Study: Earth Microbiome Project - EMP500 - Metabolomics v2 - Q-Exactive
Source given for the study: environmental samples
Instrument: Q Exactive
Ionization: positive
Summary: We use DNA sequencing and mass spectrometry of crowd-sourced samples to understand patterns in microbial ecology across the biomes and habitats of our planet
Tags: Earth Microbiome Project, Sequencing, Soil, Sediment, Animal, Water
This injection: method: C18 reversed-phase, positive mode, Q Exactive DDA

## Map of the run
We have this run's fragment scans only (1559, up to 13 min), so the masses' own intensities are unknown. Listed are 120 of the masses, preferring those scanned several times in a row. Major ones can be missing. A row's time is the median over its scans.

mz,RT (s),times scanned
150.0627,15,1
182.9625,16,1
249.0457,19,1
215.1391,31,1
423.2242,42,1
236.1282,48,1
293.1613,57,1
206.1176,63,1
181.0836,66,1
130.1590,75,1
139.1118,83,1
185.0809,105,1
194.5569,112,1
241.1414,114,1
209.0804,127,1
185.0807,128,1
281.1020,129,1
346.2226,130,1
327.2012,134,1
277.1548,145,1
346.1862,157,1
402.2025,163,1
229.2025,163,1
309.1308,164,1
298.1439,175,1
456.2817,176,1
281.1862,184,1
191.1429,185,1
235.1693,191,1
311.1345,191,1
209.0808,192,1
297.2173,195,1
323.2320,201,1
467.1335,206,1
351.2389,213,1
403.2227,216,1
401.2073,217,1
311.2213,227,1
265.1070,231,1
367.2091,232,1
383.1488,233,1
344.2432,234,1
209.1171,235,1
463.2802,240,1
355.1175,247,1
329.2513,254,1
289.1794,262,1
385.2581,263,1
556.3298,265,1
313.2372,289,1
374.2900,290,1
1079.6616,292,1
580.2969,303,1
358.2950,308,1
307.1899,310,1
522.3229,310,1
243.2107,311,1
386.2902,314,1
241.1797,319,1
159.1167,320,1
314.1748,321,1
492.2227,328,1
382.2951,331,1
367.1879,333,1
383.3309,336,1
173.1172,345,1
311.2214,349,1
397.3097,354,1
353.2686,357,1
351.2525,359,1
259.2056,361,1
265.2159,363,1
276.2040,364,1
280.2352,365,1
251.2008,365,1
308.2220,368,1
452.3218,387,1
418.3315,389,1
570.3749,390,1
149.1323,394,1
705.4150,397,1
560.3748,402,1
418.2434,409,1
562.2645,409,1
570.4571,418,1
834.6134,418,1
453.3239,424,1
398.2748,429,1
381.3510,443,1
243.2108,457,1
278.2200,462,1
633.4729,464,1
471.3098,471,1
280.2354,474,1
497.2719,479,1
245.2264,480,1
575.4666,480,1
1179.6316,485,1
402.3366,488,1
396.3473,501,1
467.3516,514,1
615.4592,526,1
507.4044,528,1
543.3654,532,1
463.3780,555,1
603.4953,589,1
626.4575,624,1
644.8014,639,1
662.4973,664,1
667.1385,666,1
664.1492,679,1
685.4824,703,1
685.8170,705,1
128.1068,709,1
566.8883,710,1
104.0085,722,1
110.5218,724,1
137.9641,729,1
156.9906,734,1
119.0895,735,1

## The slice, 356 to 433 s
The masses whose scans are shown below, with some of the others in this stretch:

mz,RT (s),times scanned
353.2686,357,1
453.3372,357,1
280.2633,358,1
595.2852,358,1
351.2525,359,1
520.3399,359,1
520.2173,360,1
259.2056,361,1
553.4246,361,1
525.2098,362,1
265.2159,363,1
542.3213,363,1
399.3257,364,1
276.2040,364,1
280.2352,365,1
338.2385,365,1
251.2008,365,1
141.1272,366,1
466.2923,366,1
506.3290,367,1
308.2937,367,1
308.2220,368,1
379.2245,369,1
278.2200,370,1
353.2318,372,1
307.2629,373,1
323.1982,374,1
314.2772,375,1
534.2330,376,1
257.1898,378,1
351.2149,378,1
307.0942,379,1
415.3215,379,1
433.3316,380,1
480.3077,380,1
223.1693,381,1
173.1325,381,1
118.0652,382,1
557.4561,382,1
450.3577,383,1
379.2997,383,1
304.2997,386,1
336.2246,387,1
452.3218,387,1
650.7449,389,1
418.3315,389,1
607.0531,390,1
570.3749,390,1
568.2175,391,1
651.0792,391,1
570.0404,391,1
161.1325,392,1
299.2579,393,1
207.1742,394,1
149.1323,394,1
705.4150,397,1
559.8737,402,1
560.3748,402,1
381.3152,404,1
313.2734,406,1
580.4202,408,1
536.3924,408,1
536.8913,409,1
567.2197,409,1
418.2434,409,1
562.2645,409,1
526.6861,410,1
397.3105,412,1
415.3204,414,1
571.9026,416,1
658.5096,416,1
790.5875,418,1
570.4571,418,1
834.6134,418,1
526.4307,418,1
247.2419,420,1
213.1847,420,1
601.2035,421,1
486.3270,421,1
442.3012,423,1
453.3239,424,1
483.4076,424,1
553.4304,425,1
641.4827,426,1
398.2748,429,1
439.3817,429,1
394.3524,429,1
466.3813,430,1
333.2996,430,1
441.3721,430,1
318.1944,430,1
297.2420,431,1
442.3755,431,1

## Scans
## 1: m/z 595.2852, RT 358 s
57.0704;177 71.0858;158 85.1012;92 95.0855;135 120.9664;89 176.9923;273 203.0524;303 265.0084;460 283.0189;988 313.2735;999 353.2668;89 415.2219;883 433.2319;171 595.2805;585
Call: Ranked ion formulas (unconfirmed): C25H49NaO12P+, score 0.64. If right, neutral C25H49O12P, [M+Na]+. Under C25H49NaO12P+: peaks explained: 433.2319 C19H39NaO7P+, 415.2219 C19H37NaO6P+, 353.2668 C19H38NaO4+, 313.2735 C19H37O3+, 283.0189 C6H13NaO9P+, 265.0084 C6H11NaO8P+, 203.0524 C6H12NaO6+, 176.9923 C3H7NaO5P+, 95.0855 C7H11+, 85.1012 C6H13+, 71.0858 C5H11+, 57.0704 C4H9+. Losses from the precursor: C6H10O5 to 433.2319, C6H12O6 to 415.2219.

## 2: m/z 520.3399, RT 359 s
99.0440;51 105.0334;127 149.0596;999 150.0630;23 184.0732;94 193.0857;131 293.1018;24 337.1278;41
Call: The ion is C26H51NO7P+. Confidence 1.00. Class: Glycerophospholipids.
Peak formulas, by exact mass: 193.0857 = C11H13O3+; 184.0732 = C5H15NO4P+; 149.0596 = C9H9O2+; 105.0334 = C7H5O+; 99.0440 = C5H7O2+

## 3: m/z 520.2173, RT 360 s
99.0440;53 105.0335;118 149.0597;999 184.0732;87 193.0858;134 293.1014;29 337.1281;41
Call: Ion C26H34NO10+, likely [M+NH4]+ of C26H30O10; structure open. Confidence 0.97. Class: Benzene and substituted derivatives.
Ranked candidates for C26H30O10 [M+NH4]+: O=C(CCC(=O)OCCOCCOC(=O)c1ccccc1)OCCOCCOC(=O)c1ccccc1 (in silico) 23%; other 77%
Peak formulas, by exact mass: 337.1281 = C17H21O7+; 193.0858 = C11H13O3+; 149.0597 = C9H9O2+; 105.0335 = C7H5O+; 99.0440 = C5H7O2+

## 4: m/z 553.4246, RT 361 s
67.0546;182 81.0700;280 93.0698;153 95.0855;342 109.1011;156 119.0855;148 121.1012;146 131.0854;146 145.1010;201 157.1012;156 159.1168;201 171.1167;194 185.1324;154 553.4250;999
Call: Ion formula probably C36H57O4+. Confidence 0.52.
Peak formulas, by exact mass: 553.4250 = C36H57O4+ (precursor); 185.1324 = C14H17+; 171.1167 = C13H15+; 159.1168 = C12H15+; 157.1012 = C12H13+; 145.1010 = C11H13+; 131.0854 = C10H11+; 121.1012 = C9H13+; 119.0855 = C9H11+; 109.1011 = C8H13+; 95.0855 = C7H11+; 93.0698 = C7H9+; 81.0700 = C6H9+; 67.0546 = C5H7+

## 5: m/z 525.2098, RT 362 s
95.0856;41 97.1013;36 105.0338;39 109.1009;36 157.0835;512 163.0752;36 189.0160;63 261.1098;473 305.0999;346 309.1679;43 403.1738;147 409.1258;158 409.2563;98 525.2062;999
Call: Ion C27H34NaO9+, likely [M+Na]+ of C27H34O9; structure open. Confidence 0.97. Class: Benzene and substituted derivatives.
Peak formulas, by exact mass: 525.2062 = C27H34NaO9+ (precursor); 409.1258 = C21H22NaO7+; 309.1679 = C15H26NaO5+; 305.0999 = C14H18NaO6+; 261.1098 = C13H18NaO4+; 189.0160 = C8H6NaO4+; 163.0752 = C10H11O2+; 157.0835 = C6H14NaO3+; 109.1009 = C8H13+; 105.0338 = C7H5O+; 97.1013 = C7H13+; 95.0856 = C7H11+

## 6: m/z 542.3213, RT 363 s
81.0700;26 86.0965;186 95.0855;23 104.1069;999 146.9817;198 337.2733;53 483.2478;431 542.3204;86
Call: Ion C26H50NNaO7P+, likely [M+Na]+ of C26H50NO7P; structure open. Confidence 0.99. Class: Glycerophospholipids.
Peak formulas, by exact mass: 542.3204 = C26H50NNaO7P+ (precursor); 483.2478 = C23H41NaO7P+ (loss of C3H9N); 337.2733 = C21H37O3+; 146.9817 = C2H5NaO4P+; 104.1069 = C5H14NO+; 86.0965 = C5H12N+

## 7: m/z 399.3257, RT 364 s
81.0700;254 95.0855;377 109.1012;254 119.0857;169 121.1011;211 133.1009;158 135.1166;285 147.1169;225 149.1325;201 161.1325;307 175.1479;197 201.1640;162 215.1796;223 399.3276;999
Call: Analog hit: ChenoDeoxyCholic acid | CC(CCC(=O)O)C1CCC2C3C(O)CC4CC(O)CCC4(C)C3CCC12C | [M+H-2H2O]+ | delta +42.0470 | +C3H6. That gives C27H43O2+.
Peak formulas, by exact mass: 399.3276 = C27H43O2+ (precursor); 215.1796 = C16H23+; 201.1640 = C15H21+; 175.1479 = C13H19+; 161.1325 = C12H17+; 149.1325 = C11H17+; 147.1169 = C11H15+; 135.1166 = C10H15+; 133.1009 = C10H13+; 121.1011 = C9H13+; 119.0857 = C9H11+; 109.1012 = C8H13+; 95.0855 = C7H11+; 81.0700 = C6H9+

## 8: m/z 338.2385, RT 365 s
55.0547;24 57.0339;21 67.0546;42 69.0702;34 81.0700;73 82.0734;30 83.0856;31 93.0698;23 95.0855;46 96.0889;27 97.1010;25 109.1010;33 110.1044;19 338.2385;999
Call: Ion formula probably C18H34NaO4+. What was isolated is the M+1 isotope of that ion. Confidence 0.69.

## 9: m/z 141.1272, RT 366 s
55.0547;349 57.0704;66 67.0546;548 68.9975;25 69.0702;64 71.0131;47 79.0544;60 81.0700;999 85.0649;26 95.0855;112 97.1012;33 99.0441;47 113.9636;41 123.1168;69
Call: Ion C9H17O+, likely [M+H]+ of C9H16O; structure open. Confidence 0.94. Class: Organooxygen compounds.
Ranked candidates for C9H16O [M+H]+: 8-Nonen-2-one, C=CCCCCCC(C)=O 25%; 5-methyloct-7-en-2-one, C=CCC(C)CCC(C)=O 3%; other 72%
Peak formulas, by exact mass: 123.1168 = C9H15+ (loss of H2O); 95.0855 = C7H11+ (loss of C2H6O); 81.0700 = C6H9+ (loss of C3H8O); 79.0544 = C6H7+; 69.0702 = C5H9+ (loss of C4H8O); 67.0546 = C5H7+ (loss of C4H10O); 57.0704 = C4H9+ (loss of C5H8O); 55.0547 = C4H7+ (loss of C5H10O)

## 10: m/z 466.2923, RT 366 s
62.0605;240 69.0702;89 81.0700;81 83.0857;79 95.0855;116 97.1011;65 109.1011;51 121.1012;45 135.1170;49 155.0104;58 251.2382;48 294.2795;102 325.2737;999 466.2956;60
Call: lysophosphatidylethanolamine; LPE 17:1; C22H44NO7P; [M+H]+.
Peak formulas, by exact mass: 466.2956 = C22H45NO7P+ (precursor); 325.2737 = C20H37O3+; 294.2795 = C19H36NO+; 155.0104 = C3H8O5P+; 135.1170 = C10H15+; 121.1012 = C9H13+; 109.1011 = C8H13+; 97.1011 = C7H13+; 95.0855 = C7H11+; 83.0857 = C6H11+; 81.0700 = C6H9+; 69.0702 = C5H9+; 62.0605 = C2H8NO+

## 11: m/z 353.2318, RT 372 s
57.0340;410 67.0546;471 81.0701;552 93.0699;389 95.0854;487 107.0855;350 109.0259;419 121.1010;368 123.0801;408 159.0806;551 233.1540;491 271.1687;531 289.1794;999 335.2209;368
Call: The ion is C20H33O5+. Confidence 0.99.
Peak formulas, by exact mass: 335.2209 = C20H31O4+ (loss of H2O); 289.1794 = C18H25O3+; 271.1687 = C18H23O2+; 233.1540 = C15H21O2+; 159.0806 = C11H11O+; 123.0801 = C8H11O+; 121.1010 = C9H13+; 107.0855 = C8H11+; 95.0854 = C7H11+; 93.0699 = C7H9+; 81.0701 = C6H9+; 67.0546 = C5H7+; 57.0340 = C3H5O+

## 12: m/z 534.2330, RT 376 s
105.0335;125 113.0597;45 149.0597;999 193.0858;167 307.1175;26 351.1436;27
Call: Ion C27H36NO10+, likely [M+NH4]+ of C27H32O10; structure open. Confidence 0.96. Class: Benzene and substituted derivatives.
Ranked candidates for C27H32O10 [M+NH4]+: O=C(CCCC(=O)OCCOCCOC(=O)c1ccccc1)OCCOCCOC(=O)c1ccccc1 (in silico) 20%; other 80%
Peak formulas, by exact mass: 193.0858 = C11H13O3+; 149.0597 = C9H9O2+; 113.0597 = C6H9O2+; 105.0335 = C7H5O+

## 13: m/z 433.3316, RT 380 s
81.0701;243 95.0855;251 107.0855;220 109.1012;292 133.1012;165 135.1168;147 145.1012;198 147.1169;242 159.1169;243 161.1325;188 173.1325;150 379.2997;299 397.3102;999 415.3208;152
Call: The ion is C27H45O4+. Confidence 1.00. Class: Steroids and steroid derivatives.
Peak formulas, by exact mass: 415.3208 = C27H43O3+ (loss of H2O); 397.3102 = C27H41O2+ (loss of 2 H2O); 379.2997 = C27H39O+ (loss of 3 H2O); 173.1325 = C13H17+; 161.1325 = C12H17+; 159.1169 = C12H15+; 147.1169 = C11H15+; 145.1012 = C11H13+; 135.1168 = C10H15+; 133.1012 = C10H13+; 109.1012 = C8H13+; 107.0855 = C8H11+; 95.0855 = C7H11+; 81.0701 = C6H9+

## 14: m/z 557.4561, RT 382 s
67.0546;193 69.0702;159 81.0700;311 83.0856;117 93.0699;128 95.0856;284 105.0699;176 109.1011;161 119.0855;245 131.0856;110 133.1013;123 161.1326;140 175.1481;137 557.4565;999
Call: The ion is C36H61O4+. Confidence 1.00. Class: Fatty Acyls.
Peak formulas, by exact mass: 557.4565 = C36H61O4+ (precursor); 175.1481 = C13H19+; 161.1326 = C12H17+; 133.1013 = C10H13+; 131.0856 = C10H11+; 119.0855 = C9H11+; 109.1011 = C8H13+; 105.0699 = C8H9+; 95.0856 = C7H11+; 93.0699 = C7H9+; 83.0856 = C6H11+; 81.0700 = C6H9+; 69.0702 = C5H9+; 67.0546 = C5H7+

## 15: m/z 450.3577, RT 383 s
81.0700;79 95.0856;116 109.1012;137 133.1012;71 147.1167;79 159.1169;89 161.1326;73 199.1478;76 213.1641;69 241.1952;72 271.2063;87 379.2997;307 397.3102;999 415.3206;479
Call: The ion is C27H48NO4+. Confidence 1.00. Class: Steroids and steroid derivatives.
Peak formulas, by exact mass: 415.3206 = C27H43O3+ (loss of H2O + NH3); 397.3102 = C27H41O2+ (loss of 2 H2O + NH3); 379.2997 = C27H39O+; 241.1952 = C18H25+; 213.1641 = C16H21+; 199.1478 = C15H19+; 161.1326 = C12H17+; 159.1169 = C12H15+; 147.1167 = C11H15+; 133.1012 = C10H13+; 109.1012 = C8H13+; 95.0856 = C7H11+; 81.0700 = C6H9+

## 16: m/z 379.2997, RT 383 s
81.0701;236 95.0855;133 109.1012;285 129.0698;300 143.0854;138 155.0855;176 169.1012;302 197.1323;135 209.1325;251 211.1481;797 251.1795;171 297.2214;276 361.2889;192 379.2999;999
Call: The ion is C27H39O+. Confidence 0.99.
Peak formulas, by exact mass: 379.2999 = C27H39O+ (precursor); 361.2889 = C27H37+ (loss of H2O); 297.2214 = C21H29O+ (loss of C6H10); 251.1795 = C19H23+; 211.1481 = C16H19+; 209.1325 = C16H17+; 197.1323 = C15H17+; 169.1012 = C13H13+; 155.0855 = C12H11+; 143.0854 = C11H11+; 129.0698 = C10H9+; 109.1012 = C8H13+; 95.0855 = C7H11+; 81.0701 = C6H9+

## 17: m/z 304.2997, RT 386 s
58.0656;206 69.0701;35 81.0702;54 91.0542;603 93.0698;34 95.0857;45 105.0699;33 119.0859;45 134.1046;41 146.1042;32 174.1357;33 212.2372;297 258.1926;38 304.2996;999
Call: Likely Benzododecinium, CCCCCCCCCCCC[N+](C)(C)Cc1ccccc1 or a close isomer (C21H38N, [M]+). Confidence 0.87. Class: Benzene and substituted derivatives.
Peak formulas, by exact mass: 304.2996 = C21H38N+ (precursor); 212.2372 = C14H30N+ (loss of C7H8); 119.0859 = C9H11+; 105.0699 = C8H9+; 95.0857 = C7H11+; 93.0698 = C7H9+; 91.0542 = C7H7+; 81.0702 = C6H9+; 69.0701 = C5H9+; 58.0656 = C3H8N+

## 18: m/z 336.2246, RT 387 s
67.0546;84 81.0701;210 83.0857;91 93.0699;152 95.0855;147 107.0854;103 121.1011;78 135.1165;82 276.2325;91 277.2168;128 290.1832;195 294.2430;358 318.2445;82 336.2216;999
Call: Losses from the precursor: C2H6O to 290.1832. Fragments with one fitting formula: 135.1165 C10H15+, 121.1011 C9H13+, 107.0854 C8H11+, 95.0855 C7H11+, 93.0699 C7H9+, 83.0857 C6H11+, 81.0701 C6H9+, 67.0546 C5H7+.

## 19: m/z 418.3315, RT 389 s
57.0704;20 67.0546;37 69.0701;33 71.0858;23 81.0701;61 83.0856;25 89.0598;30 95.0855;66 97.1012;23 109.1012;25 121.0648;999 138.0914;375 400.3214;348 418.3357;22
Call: Ion C26H44NO3+, likely [M+H]+ of C26H43NO3; structure open. Confidence 0.81. Class: Phenols.
Peak formulas, by exact mass: 418.3357 = C26H44NO3+ (precursor); 400.3214 = C26H42NO2+ (loss of H2O); 138.0914 = C8H12NO+; 121.0648 = C8H9O+; 95.0855 = C7H11+; 81.0701 = C6H9+

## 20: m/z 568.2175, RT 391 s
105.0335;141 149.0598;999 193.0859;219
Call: Ion C30H34NO10+, likely [M+NH4]+ of C30H30O10; structure open. Confidence 0.99.
Ranked candidates for C30H30O10 [M+NH4]+: O=C(OCCOCCOC(=O)c1ccccc1C(=O)OCCOCCOC(=O)c1ccccc1)c1ccccc1 (in silico) 19%; other 81%
Peak formulas, by exact mass: 193.0859 = C11H13O3+; 149.0598 = C9H9O2+; 105.0335 = C7H5O+

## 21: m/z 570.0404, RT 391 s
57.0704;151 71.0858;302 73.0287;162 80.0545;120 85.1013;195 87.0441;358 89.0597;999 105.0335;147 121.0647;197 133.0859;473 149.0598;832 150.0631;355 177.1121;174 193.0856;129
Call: Fragments with one fitting formula: 133.0859 C6H13O3+, 121.0647 C8H9O+, 89.0597 C4H9O2+, 87.0441 C4H7O2+, 85.1013 C6H13+, 73.0287 C3H5O2+, 71.0858 C5H11+.

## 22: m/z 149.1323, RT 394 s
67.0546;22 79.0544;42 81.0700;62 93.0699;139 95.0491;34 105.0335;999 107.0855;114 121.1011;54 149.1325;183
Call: The ion is C11H17+.

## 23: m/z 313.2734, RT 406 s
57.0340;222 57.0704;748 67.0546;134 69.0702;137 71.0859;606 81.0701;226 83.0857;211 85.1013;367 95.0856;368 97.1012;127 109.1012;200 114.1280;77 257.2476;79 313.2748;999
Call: Likely the lipid MG 16:0 (C19H38O4, [M+H-H2O]+). Confidence 0.83.
Peak formulas, by exact mass: 313.2748 = C19H37O3+ (precursor); 257.2476 = C16H33O2+ (loss of C3H4O); 109.1012 = C8H13+; 97.1012 = C7H13+; 95.0856 = C7H11+; 85.1013 = C6H13+; 83.0857 = C6H11+; 81.0701 = C6H9+; 71.0859 = C5H11+; 69.0702 = C5H9+; 67.0546 = C5H7+; 57.0704 = C4H9+; 57.0340 = C3H5O+

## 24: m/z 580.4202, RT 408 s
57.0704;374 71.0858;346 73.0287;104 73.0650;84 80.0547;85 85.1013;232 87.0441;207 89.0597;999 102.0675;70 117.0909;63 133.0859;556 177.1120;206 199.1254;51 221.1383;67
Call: Ion formula probably C33H58NO7+. This scan alone may not settle the call. Confidence 0.80.
Peak formulas, by exact mass: 117.0909 = C6H13O2+; 87.0441 = C4H7O2+; 85.1013 = C6H13+; 73.0650 = C4H9O+; 73.0287 = C3H5O2+; 71.0858 = C5H11+; 57.0704 = C4H9+

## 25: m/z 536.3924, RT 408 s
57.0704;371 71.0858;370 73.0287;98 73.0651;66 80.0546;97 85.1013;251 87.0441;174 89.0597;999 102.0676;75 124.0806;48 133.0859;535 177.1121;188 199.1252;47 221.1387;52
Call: Fragments with one fitting formula: 133.0859 C6H13O3+, 89.0597 C4H9O2+, 87.0441 C4H7O2+, 85.1013 C6H13+, 73.0651 C4H9O+, 73.0287 C3H5O2+, 71.0858 C5H11+.

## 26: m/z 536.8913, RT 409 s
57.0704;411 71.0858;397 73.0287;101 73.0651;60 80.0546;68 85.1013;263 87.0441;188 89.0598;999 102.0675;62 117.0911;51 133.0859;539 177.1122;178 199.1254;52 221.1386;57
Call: Fragments with one fitting formula: 133.0859 C6H13O3+, 117.0911 C6H13O2+, 89.0598 C4H9O2+, 87.0441 C4H7O2+, 85.1013 C6H13+, 73.0651 C4H9O+, 73.0287 C3H5O2+, 71.0858 C5H11+.

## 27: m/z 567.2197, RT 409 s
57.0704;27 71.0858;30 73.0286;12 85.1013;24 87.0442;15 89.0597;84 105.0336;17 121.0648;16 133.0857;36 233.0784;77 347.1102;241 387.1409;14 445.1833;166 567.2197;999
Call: Ion C29H36NaO10+, likely [M+Na]+ of C29H36O10; structure open. Confidence 0.75.
Ranked candidates for C29H36O10 [M+Na]+: 10-Deacetylbaccatin III, CC(=O)OC12COC1CC(O)C1(C)C(=O)C(O)C3=C(C)C(O)CC(O)(C(OC(=O)c4ccccc4)C21)C3(C)C 23%; C=C(C)C12OC3(C)OC1C1C(O)C(C)(O)C(O)C4(O)C(O)C(C)=CC4C1(O3)C(C)C2OC(=O)c1ccccc1 7%; other 70%
Peak formulas, by exact mass: 567.2197 = C29H36NaO10+ (precursor); 445.1833 = C22H30NaO8+; 387.1409 = C19H24NaO7+; 347.1102 = C16H20NaO7+; 233.0784 = C11H14NaO4+; 133.0857 = C6H13O3+; 121.0648 = C8H9O+; 105.0336 = C7H5O+; 89.0597 = C4H9O2+; 87.0442 = C4H7O2+; 85.1013 = C6H13+; 73.0286 = C3H5O2+; 71.0858 = C5H11+; 57.0704 = C4H9+

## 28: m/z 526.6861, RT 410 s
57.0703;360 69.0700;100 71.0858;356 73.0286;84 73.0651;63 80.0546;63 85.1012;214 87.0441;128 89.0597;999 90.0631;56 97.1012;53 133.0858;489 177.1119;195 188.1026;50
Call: Fragments with one fitting formula: 133.0858 C6H13O3+, 97.1012 C7H13+, 89.0597 C4H9O2+, 87.0441 C4H7O2+, 85.1012 C6H13+, 73.0651 C4H9O+, 73.0286 C3H5O2+, 71.0858 C5H11+, 69.0700 C5H9+, 57.0703 C4H9+.

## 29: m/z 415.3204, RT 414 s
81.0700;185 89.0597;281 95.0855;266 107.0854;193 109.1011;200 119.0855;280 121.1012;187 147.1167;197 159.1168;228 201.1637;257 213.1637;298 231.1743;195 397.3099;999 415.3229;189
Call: Likely trihydroxycholestanoic acid, CC(CCCC(C)C1CCC2C3C(O)CC4CC(O)CCC4(C)C3CC(O)C12C)C(=O)O or a close isomer (C27H46O5, [M+H-2H2O]+). Confidence 0.81. Class: Steroids and steroid derivatives.
Ranked candidates for C27H46O5 [M+H-2H2O]+: trihydroxycholestanoic acid, CC(CCCC(C)C1CCC2C3C(O)CC4CC(O)CCC4(C)C3CC(O)C12C)C(=O)O 20%; CC(CCCC(C)C1CC(O)C2C3C(O)CC4CC(O)CCC4(C)C3CCC12C)C(=O)O 6%; CCC1C(O)C2C(CC(O)C3(C)C(C(C)CC(C)C(=O)O)CCC23)C2(C)CCC(O)CC12 4%; other 70%
Peak formulas, by exact mass: 415.3229 = C27H43O3+ (precursor); 397.3099 = C27H41O2+ (loss of H2O); 231.1743 = C16H23O+; 213.1637 = C16H21+; 201.1637 = C15H21+; 159.1168 = C12H15+; 147.1167 = C11H15+; 121.1012 = C9H13+; 119.0855 = C9H11+; 109.1011 = C8H13+; 107.0854 = C8H11+; 95.0855 = C7H11+; 81.0700 = C6H9+

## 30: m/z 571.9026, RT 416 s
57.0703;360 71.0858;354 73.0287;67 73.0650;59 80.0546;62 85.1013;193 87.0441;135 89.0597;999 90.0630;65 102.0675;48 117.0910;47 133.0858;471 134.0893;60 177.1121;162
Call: Fragments with one fitting formula: 133.0858 C6H13O3+, 89.0597 C4H9O2+, 87.0441 C4H7O2+, 85.1013 C6H13+, 73.0650 C4H9O+, 73.0287 C3H5O2+, 71.0858 C5H11+, 57.0703 C4H9+.

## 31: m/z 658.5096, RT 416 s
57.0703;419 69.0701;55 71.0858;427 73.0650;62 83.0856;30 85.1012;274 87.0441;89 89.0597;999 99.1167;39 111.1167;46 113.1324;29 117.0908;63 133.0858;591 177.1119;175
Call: Tentatively C13-Alcohol-10-ethoxylate, CCCCCCCCCCCCCOCCOCCOCCOCCOCCOCCOCCOCCOCCOCCO or a related isomer (C33H68O11, [M+NH4]+). Confidence 0.53.
Ranked candidates for C33H68O11 [M+NH4]+: C13-Alcohol-10-ethoxylate, CCCCCCCCCCCCCOCCOCCOCCOCCOCCOCCOCCOCCOCCOCCO 38%; CC(C)CCCCCCCCCCOCCOCCOCCOCCOCCOCCOCCOCCOCCOCCO 4%; other 58%
Peak formulas, by exact mass: 177.1119 = C8H17O4+; 133.0858 = C6H13O3+; 117.0908 = C6H13O2+; 111.1167 = C8H15+; 89.0597 = C4H9O2+; 87.0441 = C4H7O2+; 85.1012 = C6H13+; 73.0650 = C4H9O+; 71.0858 = C5H11+; 69.0701 = C5H9+; 57.0703 = C4H9+

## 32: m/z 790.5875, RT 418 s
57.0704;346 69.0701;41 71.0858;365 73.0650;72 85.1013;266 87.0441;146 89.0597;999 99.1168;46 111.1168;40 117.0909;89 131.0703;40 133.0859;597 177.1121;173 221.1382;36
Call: Ion C39H84NO14+, likely [M+NH4]+ of C39H80O14; structure open. Confidence 0.90. Class: Organooxygen compounds.
Ranked candidates for C39H80O14 [M+NH4]+: CCCCCCCCCCCCCOCCOCCOCCOCCOCCOCCOCCOCCOCCOCCOCCOCCOCCO 26%; CC(C)CCCCCCCCCCOCCOCCOCCOCCOCCOCCOCCOCCOCCOCCOCCOCCOCCO 5%; other 69%
Peak formulas, by exact mass: 177.1121 = C8H17O4+; 133.0859 = C6H13O3+; 117.0909 = C6H13O2+; 111.1168 = C8H15+; 99.1168 = C7H15+; 89.0597 = C4H9O2+; 87.0441 = C4H7O2+; 85.1013 = C6H13+; 73.0650 = C4H9O+; 71.0858 = C5H11+; 69.0701 = C5H9+; 57.0704 = C4H9+

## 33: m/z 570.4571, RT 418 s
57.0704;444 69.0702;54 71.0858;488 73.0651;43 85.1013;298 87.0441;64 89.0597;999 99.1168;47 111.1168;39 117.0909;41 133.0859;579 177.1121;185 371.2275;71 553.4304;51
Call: Tentatively CCCCCCCCCCCCCOCCOCCOCCOCCOCCOCCOCCOCCO or a related isomer (C29H60O9, [M+NH4]+). Confidence 0.52. Class: Organooxygen compounds.
Ranked candidates for C29H60O9 [M+NH4]+: CCCCCCCCCCCCCOCCOCCOCCOCCOCCOCCOCCOCCO 41%; CC(C)CCCCCCCCCCOCCOCCOCCOCCOCCOCCOCCOCCO 10%; other 49%
Peak formulas, by exact mass: 553.4304 = C29H61O9+ (loss of NH3); 371.2275 = C16H35O9+; 177.1121 = C8H17O4+; 133.0859 = C6H13O3+; 117.0909 = C6H13O2+; 99.1168 = C7H15+; 89.0597 = C4H9O2+; 87.0441 = C4H7O2+; 85.1013 = C6H13+; 73.0651 = C4H9O+; 71.0858 = C5H11+; 69.0702 = C5H9+; 57.0704 = C4H9+

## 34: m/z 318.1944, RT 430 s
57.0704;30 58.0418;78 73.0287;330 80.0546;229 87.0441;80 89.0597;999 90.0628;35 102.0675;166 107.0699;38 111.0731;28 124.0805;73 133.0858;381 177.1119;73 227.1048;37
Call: Fragments with one fitting formula: 89.0597 C4H9O2+, 87.0441 C4H7O2+, 73.0287 C3H5O2+.

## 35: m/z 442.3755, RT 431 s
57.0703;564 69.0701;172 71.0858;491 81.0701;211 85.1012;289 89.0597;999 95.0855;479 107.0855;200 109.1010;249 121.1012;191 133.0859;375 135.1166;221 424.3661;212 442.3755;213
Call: Ion C30H49O2+, likely [M+H]+ of C30H48O2; structure open. What was isolated is the M+1 isotope of that ion. Confidence 0.76.

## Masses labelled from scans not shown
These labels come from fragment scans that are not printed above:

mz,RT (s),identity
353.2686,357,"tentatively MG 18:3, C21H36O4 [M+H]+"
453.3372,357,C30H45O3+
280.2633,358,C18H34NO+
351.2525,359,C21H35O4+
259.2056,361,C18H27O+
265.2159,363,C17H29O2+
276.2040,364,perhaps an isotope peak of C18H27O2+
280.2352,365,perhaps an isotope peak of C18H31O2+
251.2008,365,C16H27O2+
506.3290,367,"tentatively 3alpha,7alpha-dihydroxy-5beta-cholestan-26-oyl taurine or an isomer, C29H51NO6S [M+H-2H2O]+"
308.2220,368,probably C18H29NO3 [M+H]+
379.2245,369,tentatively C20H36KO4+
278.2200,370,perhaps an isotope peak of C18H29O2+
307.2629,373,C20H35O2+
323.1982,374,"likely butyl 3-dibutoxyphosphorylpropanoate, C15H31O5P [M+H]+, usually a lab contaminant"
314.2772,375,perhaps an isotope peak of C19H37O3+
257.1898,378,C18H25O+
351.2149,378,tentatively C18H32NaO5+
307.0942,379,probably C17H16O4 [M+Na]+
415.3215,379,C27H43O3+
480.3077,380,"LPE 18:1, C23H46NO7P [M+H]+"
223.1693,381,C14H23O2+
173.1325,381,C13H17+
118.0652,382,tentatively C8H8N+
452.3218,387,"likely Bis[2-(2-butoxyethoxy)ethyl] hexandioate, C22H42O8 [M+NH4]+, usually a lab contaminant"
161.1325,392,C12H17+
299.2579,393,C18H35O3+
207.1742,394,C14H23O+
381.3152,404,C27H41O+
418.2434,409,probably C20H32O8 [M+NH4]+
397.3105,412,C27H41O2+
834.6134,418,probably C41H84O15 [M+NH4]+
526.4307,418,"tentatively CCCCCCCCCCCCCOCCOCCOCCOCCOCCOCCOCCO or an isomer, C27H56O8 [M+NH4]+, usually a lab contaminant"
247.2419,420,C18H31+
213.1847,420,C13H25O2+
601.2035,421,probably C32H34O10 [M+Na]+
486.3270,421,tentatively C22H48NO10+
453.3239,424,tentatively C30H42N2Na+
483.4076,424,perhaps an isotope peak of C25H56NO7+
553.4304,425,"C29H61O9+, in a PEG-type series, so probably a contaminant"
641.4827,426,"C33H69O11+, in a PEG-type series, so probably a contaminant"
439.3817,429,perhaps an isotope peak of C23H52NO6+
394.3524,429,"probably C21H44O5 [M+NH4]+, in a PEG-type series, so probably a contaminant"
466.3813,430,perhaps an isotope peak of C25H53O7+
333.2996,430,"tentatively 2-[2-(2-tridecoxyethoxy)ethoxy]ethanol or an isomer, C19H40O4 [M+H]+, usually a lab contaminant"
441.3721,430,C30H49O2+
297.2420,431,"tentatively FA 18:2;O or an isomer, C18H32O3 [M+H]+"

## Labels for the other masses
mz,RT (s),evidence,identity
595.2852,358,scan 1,unassigned
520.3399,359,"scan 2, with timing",probably [M+H]+ of the molecule that gives 542.3213 (C26H50NO7P)
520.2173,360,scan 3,probably C26H30O10 [M+NH4]+
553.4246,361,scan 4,tentatively C36H57O4+
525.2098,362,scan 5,probably C27H34O9 [M+Na]+
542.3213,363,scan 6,probably C26H50NO7P [M+Na]+
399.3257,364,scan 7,C27H43O2+
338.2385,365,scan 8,perhaps an isotope peak of C18H34NaO4+
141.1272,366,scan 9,probably C9H16O [M+H]+
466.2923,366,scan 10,"LPE 17:1, C22H44NO7P [M+H]+"
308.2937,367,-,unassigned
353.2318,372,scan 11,C20H33O5+
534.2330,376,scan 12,probably C27H32O10 [M+NH4]+
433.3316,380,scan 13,C27H45O4+
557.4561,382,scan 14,C36H61O4+
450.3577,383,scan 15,C27H48NO4+
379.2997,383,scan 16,C27H39O+
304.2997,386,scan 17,"likely Benzododecinium or an isomer, C21H38N [M]+, usually a lab contaminant"
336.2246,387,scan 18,unassigned
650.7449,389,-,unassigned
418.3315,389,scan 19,probably C26H43NO3 [M+H]+
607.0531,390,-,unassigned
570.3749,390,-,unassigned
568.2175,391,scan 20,probably C30H30O10 [M+NH4]+
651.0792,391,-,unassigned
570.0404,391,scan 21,unassigned
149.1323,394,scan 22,probably C11H17+
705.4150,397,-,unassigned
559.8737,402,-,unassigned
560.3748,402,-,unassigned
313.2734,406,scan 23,"likely MG 16:0, C19H38O4 [M+H-H2O]+"
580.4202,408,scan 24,tentatively C33H58NO7+
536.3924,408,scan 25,unassigned
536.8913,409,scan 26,unassigned
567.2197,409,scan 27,probably C29H36O10 [M+Na]+
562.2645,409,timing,probably [M+NH4]+ of the molecule that gives 567.2197 (C29H36O10)
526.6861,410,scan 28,unassigned
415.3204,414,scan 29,"likely trihydroxycholestanoic acid or an isomer, C27H46O5 [M+H-2H2O]+"
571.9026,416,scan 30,unassigned
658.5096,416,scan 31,"tentatively C13-Alcohol-10-ethoxylate or an isomer, C33H68O11 [M+NH4]+, usually a lab contaminant"
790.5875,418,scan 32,probably C39H80O14 [M+NH4]+
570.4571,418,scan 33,"tentatively CCCCCCCCCCCCCOCCOCCOCCOCCOCCOCCOCCOCCO or an isomer, C29H60O9 [M+NH4]+, usually a lab contaminant"
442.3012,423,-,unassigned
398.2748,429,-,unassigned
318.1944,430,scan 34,unassigned
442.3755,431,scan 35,perhaps an isotope peak of C30H49O2+

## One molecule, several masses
- At 363 s, 2 masses probably come from one molecule, C26H50NO7P: 542.3213 [M+Na]+ and 520.3399 [M+H]+.
- At 409 s, 2 masses probably come from one molecule, C29H36O10: 567.2197 [M+Na]+ and 562.2645 [M+NH4]+.